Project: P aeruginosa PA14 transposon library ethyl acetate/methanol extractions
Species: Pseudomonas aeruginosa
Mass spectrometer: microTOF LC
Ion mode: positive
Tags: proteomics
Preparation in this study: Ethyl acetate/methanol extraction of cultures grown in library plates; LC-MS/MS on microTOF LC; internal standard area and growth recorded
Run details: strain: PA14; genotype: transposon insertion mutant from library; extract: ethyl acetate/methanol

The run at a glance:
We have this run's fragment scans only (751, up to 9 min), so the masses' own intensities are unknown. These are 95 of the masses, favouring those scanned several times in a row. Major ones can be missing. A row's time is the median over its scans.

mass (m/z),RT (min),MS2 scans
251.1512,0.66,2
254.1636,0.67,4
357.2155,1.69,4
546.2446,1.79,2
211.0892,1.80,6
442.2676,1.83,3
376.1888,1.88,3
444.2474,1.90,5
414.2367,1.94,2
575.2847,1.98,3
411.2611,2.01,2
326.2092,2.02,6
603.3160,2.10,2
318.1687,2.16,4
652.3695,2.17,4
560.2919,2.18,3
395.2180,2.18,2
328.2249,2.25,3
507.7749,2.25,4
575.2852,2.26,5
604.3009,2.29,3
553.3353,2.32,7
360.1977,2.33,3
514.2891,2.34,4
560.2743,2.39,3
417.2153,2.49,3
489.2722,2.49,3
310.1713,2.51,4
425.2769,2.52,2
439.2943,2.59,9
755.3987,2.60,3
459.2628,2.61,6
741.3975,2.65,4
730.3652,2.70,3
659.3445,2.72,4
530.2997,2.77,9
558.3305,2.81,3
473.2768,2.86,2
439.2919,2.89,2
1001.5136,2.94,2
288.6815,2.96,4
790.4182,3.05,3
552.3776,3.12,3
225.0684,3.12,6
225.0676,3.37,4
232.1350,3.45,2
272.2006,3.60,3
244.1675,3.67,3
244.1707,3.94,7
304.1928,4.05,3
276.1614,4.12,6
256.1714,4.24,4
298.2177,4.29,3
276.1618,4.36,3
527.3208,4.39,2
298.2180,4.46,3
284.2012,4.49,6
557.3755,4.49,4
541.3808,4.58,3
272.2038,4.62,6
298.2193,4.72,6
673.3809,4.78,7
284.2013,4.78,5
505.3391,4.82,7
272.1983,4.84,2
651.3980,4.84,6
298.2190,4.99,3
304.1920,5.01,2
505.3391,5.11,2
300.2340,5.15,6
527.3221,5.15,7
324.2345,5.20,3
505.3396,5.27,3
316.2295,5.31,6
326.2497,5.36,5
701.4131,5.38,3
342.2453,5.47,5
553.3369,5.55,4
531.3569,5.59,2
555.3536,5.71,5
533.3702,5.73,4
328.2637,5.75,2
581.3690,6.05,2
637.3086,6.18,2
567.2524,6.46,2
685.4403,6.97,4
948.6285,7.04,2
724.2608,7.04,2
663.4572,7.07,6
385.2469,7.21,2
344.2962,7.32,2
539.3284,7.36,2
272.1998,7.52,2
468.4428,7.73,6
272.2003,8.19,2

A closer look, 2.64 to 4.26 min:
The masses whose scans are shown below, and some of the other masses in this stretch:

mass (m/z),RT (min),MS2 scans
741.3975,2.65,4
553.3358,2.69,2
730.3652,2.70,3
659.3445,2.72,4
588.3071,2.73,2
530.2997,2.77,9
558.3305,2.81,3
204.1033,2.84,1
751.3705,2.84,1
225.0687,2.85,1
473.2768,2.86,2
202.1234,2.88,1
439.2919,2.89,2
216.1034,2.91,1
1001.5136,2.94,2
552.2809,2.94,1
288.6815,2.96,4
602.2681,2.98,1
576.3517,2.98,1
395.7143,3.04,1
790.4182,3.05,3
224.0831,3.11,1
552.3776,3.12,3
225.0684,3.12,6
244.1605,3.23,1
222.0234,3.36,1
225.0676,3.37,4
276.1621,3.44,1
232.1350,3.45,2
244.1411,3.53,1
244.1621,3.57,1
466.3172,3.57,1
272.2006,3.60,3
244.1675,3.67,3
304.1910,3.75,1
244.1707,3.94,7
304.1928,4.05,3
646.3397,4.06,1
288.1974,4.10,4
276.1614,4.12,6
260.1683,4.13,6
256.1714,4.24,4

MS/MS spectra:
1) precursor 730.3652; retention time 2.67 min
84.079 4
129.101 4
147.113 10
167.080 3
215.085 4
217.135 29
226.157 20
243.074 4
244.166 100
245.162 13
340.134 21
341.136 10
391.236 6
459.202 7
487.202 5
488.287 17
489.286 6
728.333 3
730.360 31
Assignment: C35H52N7O8S+; most likely C35H51N7O8S as [M+H]+. No structure assigned. Class: Polypeptides.
Candidates for C35H51N7O8S [M+H]+, with the chance of each: CSCCC(NC(=O)C1CCC(=O)N1)C(=O)N1CCCC1C(=O)NC(Cc1ccccc1)C(=O)N1CCCC1C(=O)NC(CCCCN)C(=O)O (in silico) (0.22); other (0.78)
Fragment ions: 129.101 C6H13N2O+; 147.113 C6H15N2O2+; 244.166 C11H22N3O3+; 730.360 C35H52N7O8S+ precursor

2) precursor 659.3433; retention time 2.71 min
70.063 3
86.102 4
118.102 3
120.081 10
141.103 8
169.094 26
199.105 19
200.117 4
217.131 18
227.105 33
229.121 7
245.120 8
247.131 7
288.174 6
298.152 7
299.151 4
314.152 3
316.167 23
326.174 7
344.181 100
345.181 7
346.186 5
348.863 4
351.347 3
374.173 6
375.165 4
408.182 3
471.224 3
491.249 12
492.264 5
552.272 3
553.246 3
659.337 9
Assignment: C32H47N6O9+; most likely C32H46N6O9 as [M+H]+. No structure assigned. Class: Carboxylic acids and derivatives.
Candidates for C32H46N6O9 [M+H]+, with the chance of each: CC(N)C(=O)N1CCCC1C(=O)NC(Cc1ccccc1)C(=O)N1CCCC1C(=O)NC(CCC(=O)O)C(=O)NC(C(=O)O)C(C)C (in silico) (0.22); other (0.78)
Fragment ions: 120.081 C8H10N+; 141.103 C7H13N2O+; 199.105 C4H15N4O5+; 217.131 C8H17N4O3+; 288.174 C21H22N+; 659.337 C32H47N6O9+ precursor

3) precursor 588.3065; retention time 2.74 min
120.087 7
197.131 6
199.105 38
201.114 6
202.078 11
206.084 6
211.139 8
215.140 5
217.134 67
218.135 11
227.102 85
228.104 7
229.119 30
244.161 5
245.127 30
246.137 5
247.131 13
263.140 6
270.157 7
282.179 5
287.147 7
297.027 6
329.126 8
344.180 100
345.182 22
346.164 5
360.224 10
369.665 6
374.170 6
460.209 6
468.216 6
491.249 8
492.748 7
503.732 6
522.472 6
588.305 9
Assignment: C29H42N5O8+; most likely C29H41N5O8 as [M+H]+. No structure assigned. Class: Polypeptides.
Candidates for C29H41N5O8 [M+H]+, with the chance of each: CC(C)C(NC(=O)C(CCC(=O)O)NC(=O)C1CCCN1C(=O)C(Cc1ccccc1)NC(=O)C1CCCN1)C(=O)O (in silico) (0.18); CC(C)C(NC(=O)C(CCC(=O)O)NC(=O)C1CCCN1C(=O)C1CCCN1C(=O)C(N)Cc1ccccc1)C(=O)O (in silico) (0.03); other (0.79)
Fragment ions: 199.105 C4H15N4O5+; 211.139 C6H19N4O4+; 215.140 C10H19N2O3+; 217.134 C13H17N2O+; 227.102 C10H15N2O4+; 229.119 C10H17N2O4+; 246.137 C12H16N5O+; 468.216 C25H30N3O6+; 491.249 C24H35N4O7+ (loss of C5H7NO); 588.305 C29H42N5O8+ precursor

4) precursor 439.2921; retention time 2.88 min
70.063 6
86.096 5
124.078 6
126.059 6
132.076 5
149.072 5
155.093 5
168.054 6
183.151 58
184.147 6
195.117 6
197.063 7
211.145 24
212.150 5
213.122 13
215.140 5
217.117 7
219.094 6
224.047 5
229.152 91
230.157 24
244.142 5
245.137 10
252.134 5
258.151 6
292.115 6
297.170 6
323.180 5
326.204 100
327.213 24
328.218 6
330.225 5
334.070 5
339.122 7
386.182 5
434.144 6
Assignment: C22H39N4O5+; most likely C22H38N4O5 as [M+H]+. No structure assigned. Class: Polypeptides.
Candidates for C22H38N4O5 [M+H]+, with the chance of each: CC(C)CC(N)C(=O)N1CCCC1C(=O)N1CCCC1C(=O)NC(CC(C)C)C(=O)O (0.13); CCC(C)C(N)C(=O)N1CCCC1C(=O)N1CCCC1C(=O)NC(CC(C)C)C(=O)O (in silico) (0.06); CCC(C)C(N)C(=O)N1CCCC1C(=O)N1CCCC1C(=O)NC(C(=O)O)C(C)CC (in silico) (0.05); CCC(C)C(NC(=O)C1CCCN1C(=O)C1CCCN1C(=O)C(N)CC(C)C)C(=O)O (in silico) (0.04); other (0.72)
Fragment ions: 86.096 C5H12N+; 132.076 C4H10N3O2+; 149.072 C8H9N2O+; 155.093 C6H11N4O+; 168.054 C10H6N3+; 183.151 C10H19N2O+; 195.117 C15H15+; 211.145 C11H19N2O2+; 213.122 C10H17N2O3+; 215.140 C10H19N2O3+; 217.117 C9H17N2O4+; 219.094 C15H11N2+; 245.137 C12H21O5+; 252.134 C12H18N3O3+; 297.170 C16H25O5+; 326.204 C16H28N3O4+; 327.213 C18H31O5+; 330.225 C17H32NO5+

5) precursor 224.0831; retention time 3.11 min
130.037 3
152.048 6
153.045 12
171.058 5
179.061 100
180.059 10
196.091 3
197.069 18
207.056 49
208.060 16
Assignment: [M+H]+ of C13H9N3O: phenazine-1-carboxamide, NC(=O)c1cccc2nc3ccccc3nc12. Class: Diazanaphthalenes.
Candidates for C13H9N3O [M+H]+, with the chance of each: phenazine-1-carboxamide, NC(=O)c1cccc2nc3ccccc3nc12 (0.93); other (0.07)
Fragment ions: 152.048 C11H6N+ (loss of C2H4N2O); 179.061 C12H7N2+ (loss of CH3NO); 197.069 C12H9N2O+ (loss of HCN); 207.056 C13H7N2O+ (loss of NH3)

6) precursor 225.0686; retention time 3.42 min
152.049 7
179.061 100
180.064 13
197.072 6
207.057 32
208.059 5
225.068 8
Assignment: [M+H]+ of C13H8N2O2: phenazine-1-carboxylic acid, O=C(O)c1cccc2nc3ccccc3nc12. Class: Diazanaphthalenes.
Candidates for C13H8N2O2 [M+H]+, with the chance of each: phenazine-1-carboxylic acid, O=C(O)c1cccc2nc3ccccc3nc12 (0.96); other (0.04)
Fragment ions: 152.049 C11H6N+ (loss of C2H3NO2); 179.061 C12H7N2+ (loss of CH2O2); 197.072 C12H9N2O+ (loss of CO); 207.057 C13H7N2O+ (loss of H2O); 225.068 C13H9N2O2+ precursor

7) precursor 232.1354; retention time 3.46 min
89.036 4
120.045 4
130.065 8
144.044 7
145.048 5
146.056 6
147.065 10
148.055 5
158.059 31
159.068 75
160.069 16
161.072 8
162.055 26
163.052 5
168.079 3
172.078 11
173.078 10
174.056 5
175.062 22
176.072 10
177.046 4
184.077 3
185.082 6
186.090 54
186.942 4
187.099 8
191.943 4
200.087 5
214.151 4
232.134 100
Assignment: C14H18NO2+; most likely C14H17NO2 as [M+H]+. No structure assigned. Class: Quinolines and derivatives.
Candidates for C14H17NO2 [M+H]+, with the chance of each: 1-hydroxy-2-pentylquinolin-4-one, CCCCCc1cc(=O)c2ccccc2n1O (0.50); other (0.50)
Fragment ions: 120.045 C7H6NO+; 130.065 C9H8N+; 144.044 C9H6NO+ (loss of C5H12O); 158.059 C10H8NO+ (loss of C4H10O); 162.055 C9H8NO2+ (loss of C5H10); 168.079 C12H10N+; 174.056 C10H8NO2+ (loss of C4H10); 176.072 C10H10NO2+ (loss of C4H8); 184.077 C12H10NO+; 186.090 C12H12NO+ (loss of C2H6O); 232.134 C14H18NO2+ precursor

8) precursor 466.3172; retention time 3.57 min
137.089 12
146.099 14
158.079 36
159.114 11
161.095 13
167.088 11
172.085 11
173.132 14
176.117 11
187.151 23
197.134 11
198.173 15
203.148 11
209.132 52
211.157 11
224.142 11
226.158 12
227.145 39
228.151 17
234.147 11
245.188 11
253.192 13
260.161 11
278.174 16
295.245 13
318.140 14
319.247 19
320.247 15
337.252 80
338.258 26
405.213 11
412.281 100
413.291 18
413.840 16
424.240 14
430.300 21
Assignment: Composition C26H44NO6+; not identified further. Class: Steroids and steroid derivatives.
Fragment ions: 158.079 C7H12NO3+; 161.095 C11H13O+; 173.132 C13H17+; 197.134 C15H17+; 209.132 C16H17+; 224.142 C16H18N+; 226.158 C16H20N+; 227.145 C16H19O+; 245.188 C17H25O+; 253.192 C19H25+; 278.174 C16H24NO3+; 319.247 C17H35O5+; 320.247 C16H34NO5+; 337.252 C24H33O+; 413.291 C23H41O6+ (loss of C3H3N); 430.300 C26H40NO4+ (loss of 2 H2O)

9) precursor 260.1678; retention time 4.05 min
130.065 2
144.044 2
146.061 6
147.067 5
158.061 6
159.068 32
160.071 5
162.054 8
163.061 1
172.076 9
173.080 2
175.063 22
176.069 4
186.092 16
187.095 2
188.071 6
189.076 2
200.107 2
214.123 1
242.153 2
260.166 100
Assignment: Reads as calcium adduct ion (CaC15H26N+).

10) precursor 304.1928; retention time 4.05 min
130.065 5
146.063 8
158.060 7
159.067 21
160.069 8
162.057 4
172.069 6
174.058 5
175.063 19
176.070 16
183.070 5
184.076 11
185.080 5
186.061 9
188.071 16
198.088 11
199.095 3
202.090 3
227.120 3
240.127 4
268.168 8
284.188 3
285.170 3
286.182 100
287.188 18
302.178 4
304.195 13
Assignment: Composition C18H26NO3+; not identified further. Class: Quinolines and derivatives.
Fragment ions: 130.065 C9H8N+; 158.060 C10H8NO+; 176.070 C10H10NO2+; 188.071 C11H10NO2+; 268.168 C18H22NO+ (loss of 2 H2O); 286.182 C18H24NO2+ (loss of H2O)

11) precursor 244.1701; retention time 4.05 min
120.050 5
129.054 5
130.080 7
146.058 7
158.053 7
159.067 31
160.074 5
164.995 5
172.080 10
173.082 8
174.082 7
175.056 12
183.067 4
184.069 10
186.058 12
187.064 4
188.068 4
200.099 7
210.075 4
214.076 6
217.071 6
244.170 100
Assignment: Composition C16H22NO+; not identified further.

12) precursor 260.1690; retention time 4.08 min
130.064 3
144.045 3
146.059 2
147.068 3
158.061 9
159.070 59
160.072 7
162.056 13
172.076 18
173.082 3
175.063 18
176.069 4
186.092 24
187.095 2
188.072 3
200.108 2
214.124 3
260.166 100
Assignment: Reads as calcium adduct ion (CaC15H26N+).

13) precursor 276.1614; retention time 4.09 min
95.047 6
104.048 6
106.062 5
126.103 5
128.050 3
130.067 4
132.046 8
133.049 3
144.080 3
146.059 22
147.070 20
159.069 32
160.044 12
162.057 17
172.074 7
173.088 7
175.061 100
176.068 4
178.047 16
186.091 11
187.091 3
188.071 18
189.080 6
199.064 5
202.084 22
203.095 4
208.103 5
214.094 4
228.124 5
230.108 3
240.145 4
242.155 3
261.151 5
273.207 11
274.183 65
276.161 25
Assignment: Tentative composition C16H22NO3+. A better scan would help confirm this.
Fragment ions: 104.048 C7H6N+; 132.046 C8H6NO+; 146.059 C9H8NO+; 172.074 C11H10NO+; 186.091 C12H12NO+ (loss of C4H10O2); 188.071 C11H10NO2+ (loss of C5H12O); 276.161 C16H22NO3+ precursor

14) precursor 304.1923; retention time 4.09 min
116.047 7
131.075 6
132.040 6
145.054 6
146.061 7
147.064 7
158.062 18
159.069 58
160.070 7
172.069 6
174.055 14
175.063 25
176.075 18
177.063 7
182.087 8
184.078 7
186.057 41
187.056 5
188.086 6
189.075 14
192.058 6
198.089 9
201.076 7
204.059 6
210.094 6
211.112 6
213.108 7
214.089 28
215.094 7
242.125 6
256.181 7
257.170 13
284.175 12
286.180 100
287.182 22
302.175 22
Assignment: Composition C18H26NO3+; not identified further. Class: Quinolines and derivatives. A better scan would help confirm this.
Fragment ions: 146.061 C9H8NO+; 174.055 C10H8NO2+; 211.112 C15H15O+; 286.180 C18H24NO2+ (loss of H2O)

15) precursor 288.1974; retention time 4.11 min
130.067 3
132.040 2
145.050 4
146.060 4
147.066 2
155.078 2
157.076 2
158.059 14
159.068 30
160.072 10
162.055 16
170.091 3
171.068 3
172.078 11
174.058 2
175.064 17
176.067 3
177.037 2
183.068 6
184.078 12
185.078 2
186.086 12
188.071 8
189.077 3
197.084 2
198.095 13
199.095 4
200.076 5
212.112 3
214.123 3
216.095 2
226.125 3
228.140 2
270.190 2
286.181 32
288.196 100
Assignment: Composition C18H26NO2+; not identified further.

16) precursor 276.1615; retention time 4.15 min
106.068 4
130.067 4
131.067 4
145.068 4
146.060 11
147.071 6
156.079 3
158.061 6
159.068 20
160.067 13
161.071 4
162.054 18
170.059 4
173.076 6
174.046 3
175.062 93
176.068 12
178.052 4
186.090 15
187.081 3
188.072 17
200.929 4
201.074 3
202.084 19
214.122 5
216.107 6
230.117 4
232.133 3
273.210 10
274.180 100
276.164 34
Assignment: C16H22NO3+; most likely C16H21NO3 as [M+H]+. No structure assigned. Class: Quinolines and derivatives. A better scan would help confirm this.
Candidates, with the chance of each: 2-heptyl-1,3-dihydroxyquinolin-4-one, CCCCCCCc1c(O)c(=O)c2ccccc2n1O as [M+H]+ (0.13); 1-hydroxy-2-(7-hydroxyheptyl)quinolin-1-ium-4-ol, OCCCCCCCc1cc(O)c2ccccc2[n+]1O as [M+H]+ (0.10); 3-hydroxy-2-(7-hydroxyheptyl)-1H-quinolin-4-one, OCCCCCCCc1nc2ccccc2c(O)c1O as [M+H]+ (in silico) (0.09); other (0.68)
Fragment ions: 130.067 C9H8N+; 146.060 C9H8NO+; 158.061 C10H8NO+; 162.054 C9H8NO2+; 186.090 C12H12NO+ (loss of C4H10O2); 188.072 C11H10NO2+ (loss of C5H12O); 214.122 C14H16NO+ (loss of C2H6O2)

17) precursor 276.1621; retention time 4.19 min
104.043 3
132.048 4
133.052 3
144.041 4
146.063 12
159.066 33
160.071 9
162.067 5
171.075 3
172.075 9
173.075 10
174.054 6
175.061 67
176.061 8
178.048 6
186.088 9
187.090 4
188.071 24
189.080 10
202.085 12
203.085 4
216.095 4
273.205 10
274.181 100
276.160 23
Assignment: C16H22NO3+; most likely C16H21NO3 as [M+H]+. No structure assigned. Much of the strong signal is not assigned to this ion.

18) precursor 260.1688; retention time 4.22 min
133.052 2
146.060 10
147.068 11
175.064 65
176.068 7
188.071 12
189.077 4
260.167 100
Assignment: C16H22NO2+; most likely C16H21NO2 as [M+H]+. No structure assigned.
Candidates for C16H21NO2 [M+H]+, with the chance of each: 2-heptyl-3-hydroxy-4(1H)-Quinolone, CCCCCCCc1nc2ccccc2c(O)c1O (0.25); other (0.75)
Fragment ions: 146.060 C9H8NO+; 188.071 C11H10NO2+ (loss of C5H12); 260.167 C16H22NO2+ precursor

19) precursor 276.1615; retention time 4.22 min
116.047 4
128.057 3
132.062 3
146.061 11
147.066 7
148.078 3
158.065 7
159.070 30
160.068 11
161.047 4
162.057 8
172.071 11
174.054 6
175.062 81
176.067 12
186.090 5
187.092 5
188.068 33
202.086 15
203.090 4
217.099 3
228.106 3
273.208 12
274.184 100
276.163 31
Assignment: Composition C16H22NO3+; not identified further. A better scan would help confirm this.

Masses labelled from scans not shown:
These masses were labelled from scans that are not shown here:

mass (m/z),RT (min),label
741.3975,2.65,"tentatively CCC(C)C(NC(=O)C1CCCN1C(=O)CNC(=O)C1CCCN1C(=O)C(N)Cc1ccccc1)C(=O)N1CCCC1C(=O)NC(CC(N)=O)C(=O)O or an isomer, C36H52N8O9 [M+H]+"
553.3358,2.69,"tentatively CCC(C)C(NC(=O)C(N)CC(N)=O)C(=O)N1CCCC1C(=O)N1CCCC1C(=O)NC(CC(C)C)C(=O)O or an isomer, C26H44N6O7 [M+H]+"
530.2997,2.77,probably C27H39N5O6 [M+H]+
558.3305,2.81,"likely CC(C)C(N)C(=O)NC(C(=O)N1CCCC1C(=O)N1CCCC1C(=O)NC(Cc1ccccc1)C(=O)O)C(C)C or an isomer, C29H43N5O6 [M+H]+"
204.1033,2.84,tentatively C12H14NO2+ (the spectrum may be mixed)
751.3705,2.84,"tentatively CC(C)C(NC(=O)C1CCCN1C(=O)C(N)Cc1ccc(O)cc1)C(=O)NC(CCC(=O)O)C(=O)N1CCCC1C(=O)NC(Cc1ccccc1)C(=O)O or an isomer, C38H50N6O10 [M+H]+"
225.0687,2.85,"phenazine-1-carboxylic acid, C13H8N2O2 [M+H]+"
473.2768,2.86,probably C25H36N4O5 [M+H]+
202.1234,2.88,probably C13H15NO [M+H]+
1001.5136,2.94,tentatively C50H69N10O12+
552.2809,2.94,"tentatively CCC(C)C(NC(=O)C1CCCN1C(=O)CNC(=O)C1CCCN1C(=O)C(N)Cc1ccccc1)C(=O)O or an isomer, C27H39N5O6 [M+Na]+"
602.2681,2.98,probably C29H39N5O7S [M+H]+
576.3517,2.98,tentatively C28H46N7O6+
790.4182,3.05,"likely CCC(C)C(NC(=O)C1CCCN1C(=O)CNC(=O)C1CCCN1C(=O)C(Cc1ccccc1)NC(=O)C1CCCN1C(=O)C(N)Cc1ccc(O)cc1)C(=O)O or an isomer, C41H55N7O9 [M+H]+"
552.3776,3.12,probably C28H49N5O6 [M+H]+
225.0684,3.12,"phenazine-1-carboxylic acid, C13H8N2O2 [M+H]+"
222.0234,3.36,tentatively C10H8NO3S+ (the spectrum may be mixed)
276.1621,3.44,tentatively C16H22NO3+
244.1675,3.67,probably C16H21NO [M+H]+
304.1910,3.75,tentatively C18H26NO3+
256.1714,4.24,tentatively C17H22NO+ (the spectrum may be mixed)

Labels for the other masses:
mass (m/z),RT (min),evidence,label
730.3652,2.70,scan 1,probably C35H51N7O8S [M+H]+
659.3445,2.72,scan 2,probably C32H46N6O9 [M+H]+
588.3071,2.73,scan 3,probably C29H41N5O8 [M+H]+
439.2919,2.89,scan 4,probably C22H38N4O5 [M+H]+
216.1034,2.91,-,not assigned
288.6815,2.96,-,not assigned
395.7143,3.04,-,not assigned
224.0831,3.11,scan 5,"phenazine-1-carboxamide, C13H9N3O [M+H]+"
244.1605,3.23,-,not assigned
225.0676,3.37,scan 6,"phenazine-1-carboxylic acid, C13H8N2O2 [M+H]+"
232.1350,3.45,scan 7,probably C14H17NO2 [M+H]+
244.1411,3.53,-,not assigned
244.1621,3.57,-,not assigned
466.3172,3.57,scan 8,C26H44NO6+
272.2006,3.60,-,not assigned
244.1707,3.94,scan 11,probably C16H22NO+
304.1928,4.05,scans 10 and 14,C18H26NO3+
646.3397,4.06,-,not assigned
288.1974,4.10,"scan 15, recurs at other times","probably C18H26NO2+ (perhaps background, or a peak's tail)"
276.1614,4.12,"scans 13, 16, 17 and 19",probably C16H21NO3 [M+H]+
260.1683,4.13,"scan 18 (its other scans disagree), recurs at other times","probably C16H21NO2 [M+H]+ (perhaps background, or a peak's tail)"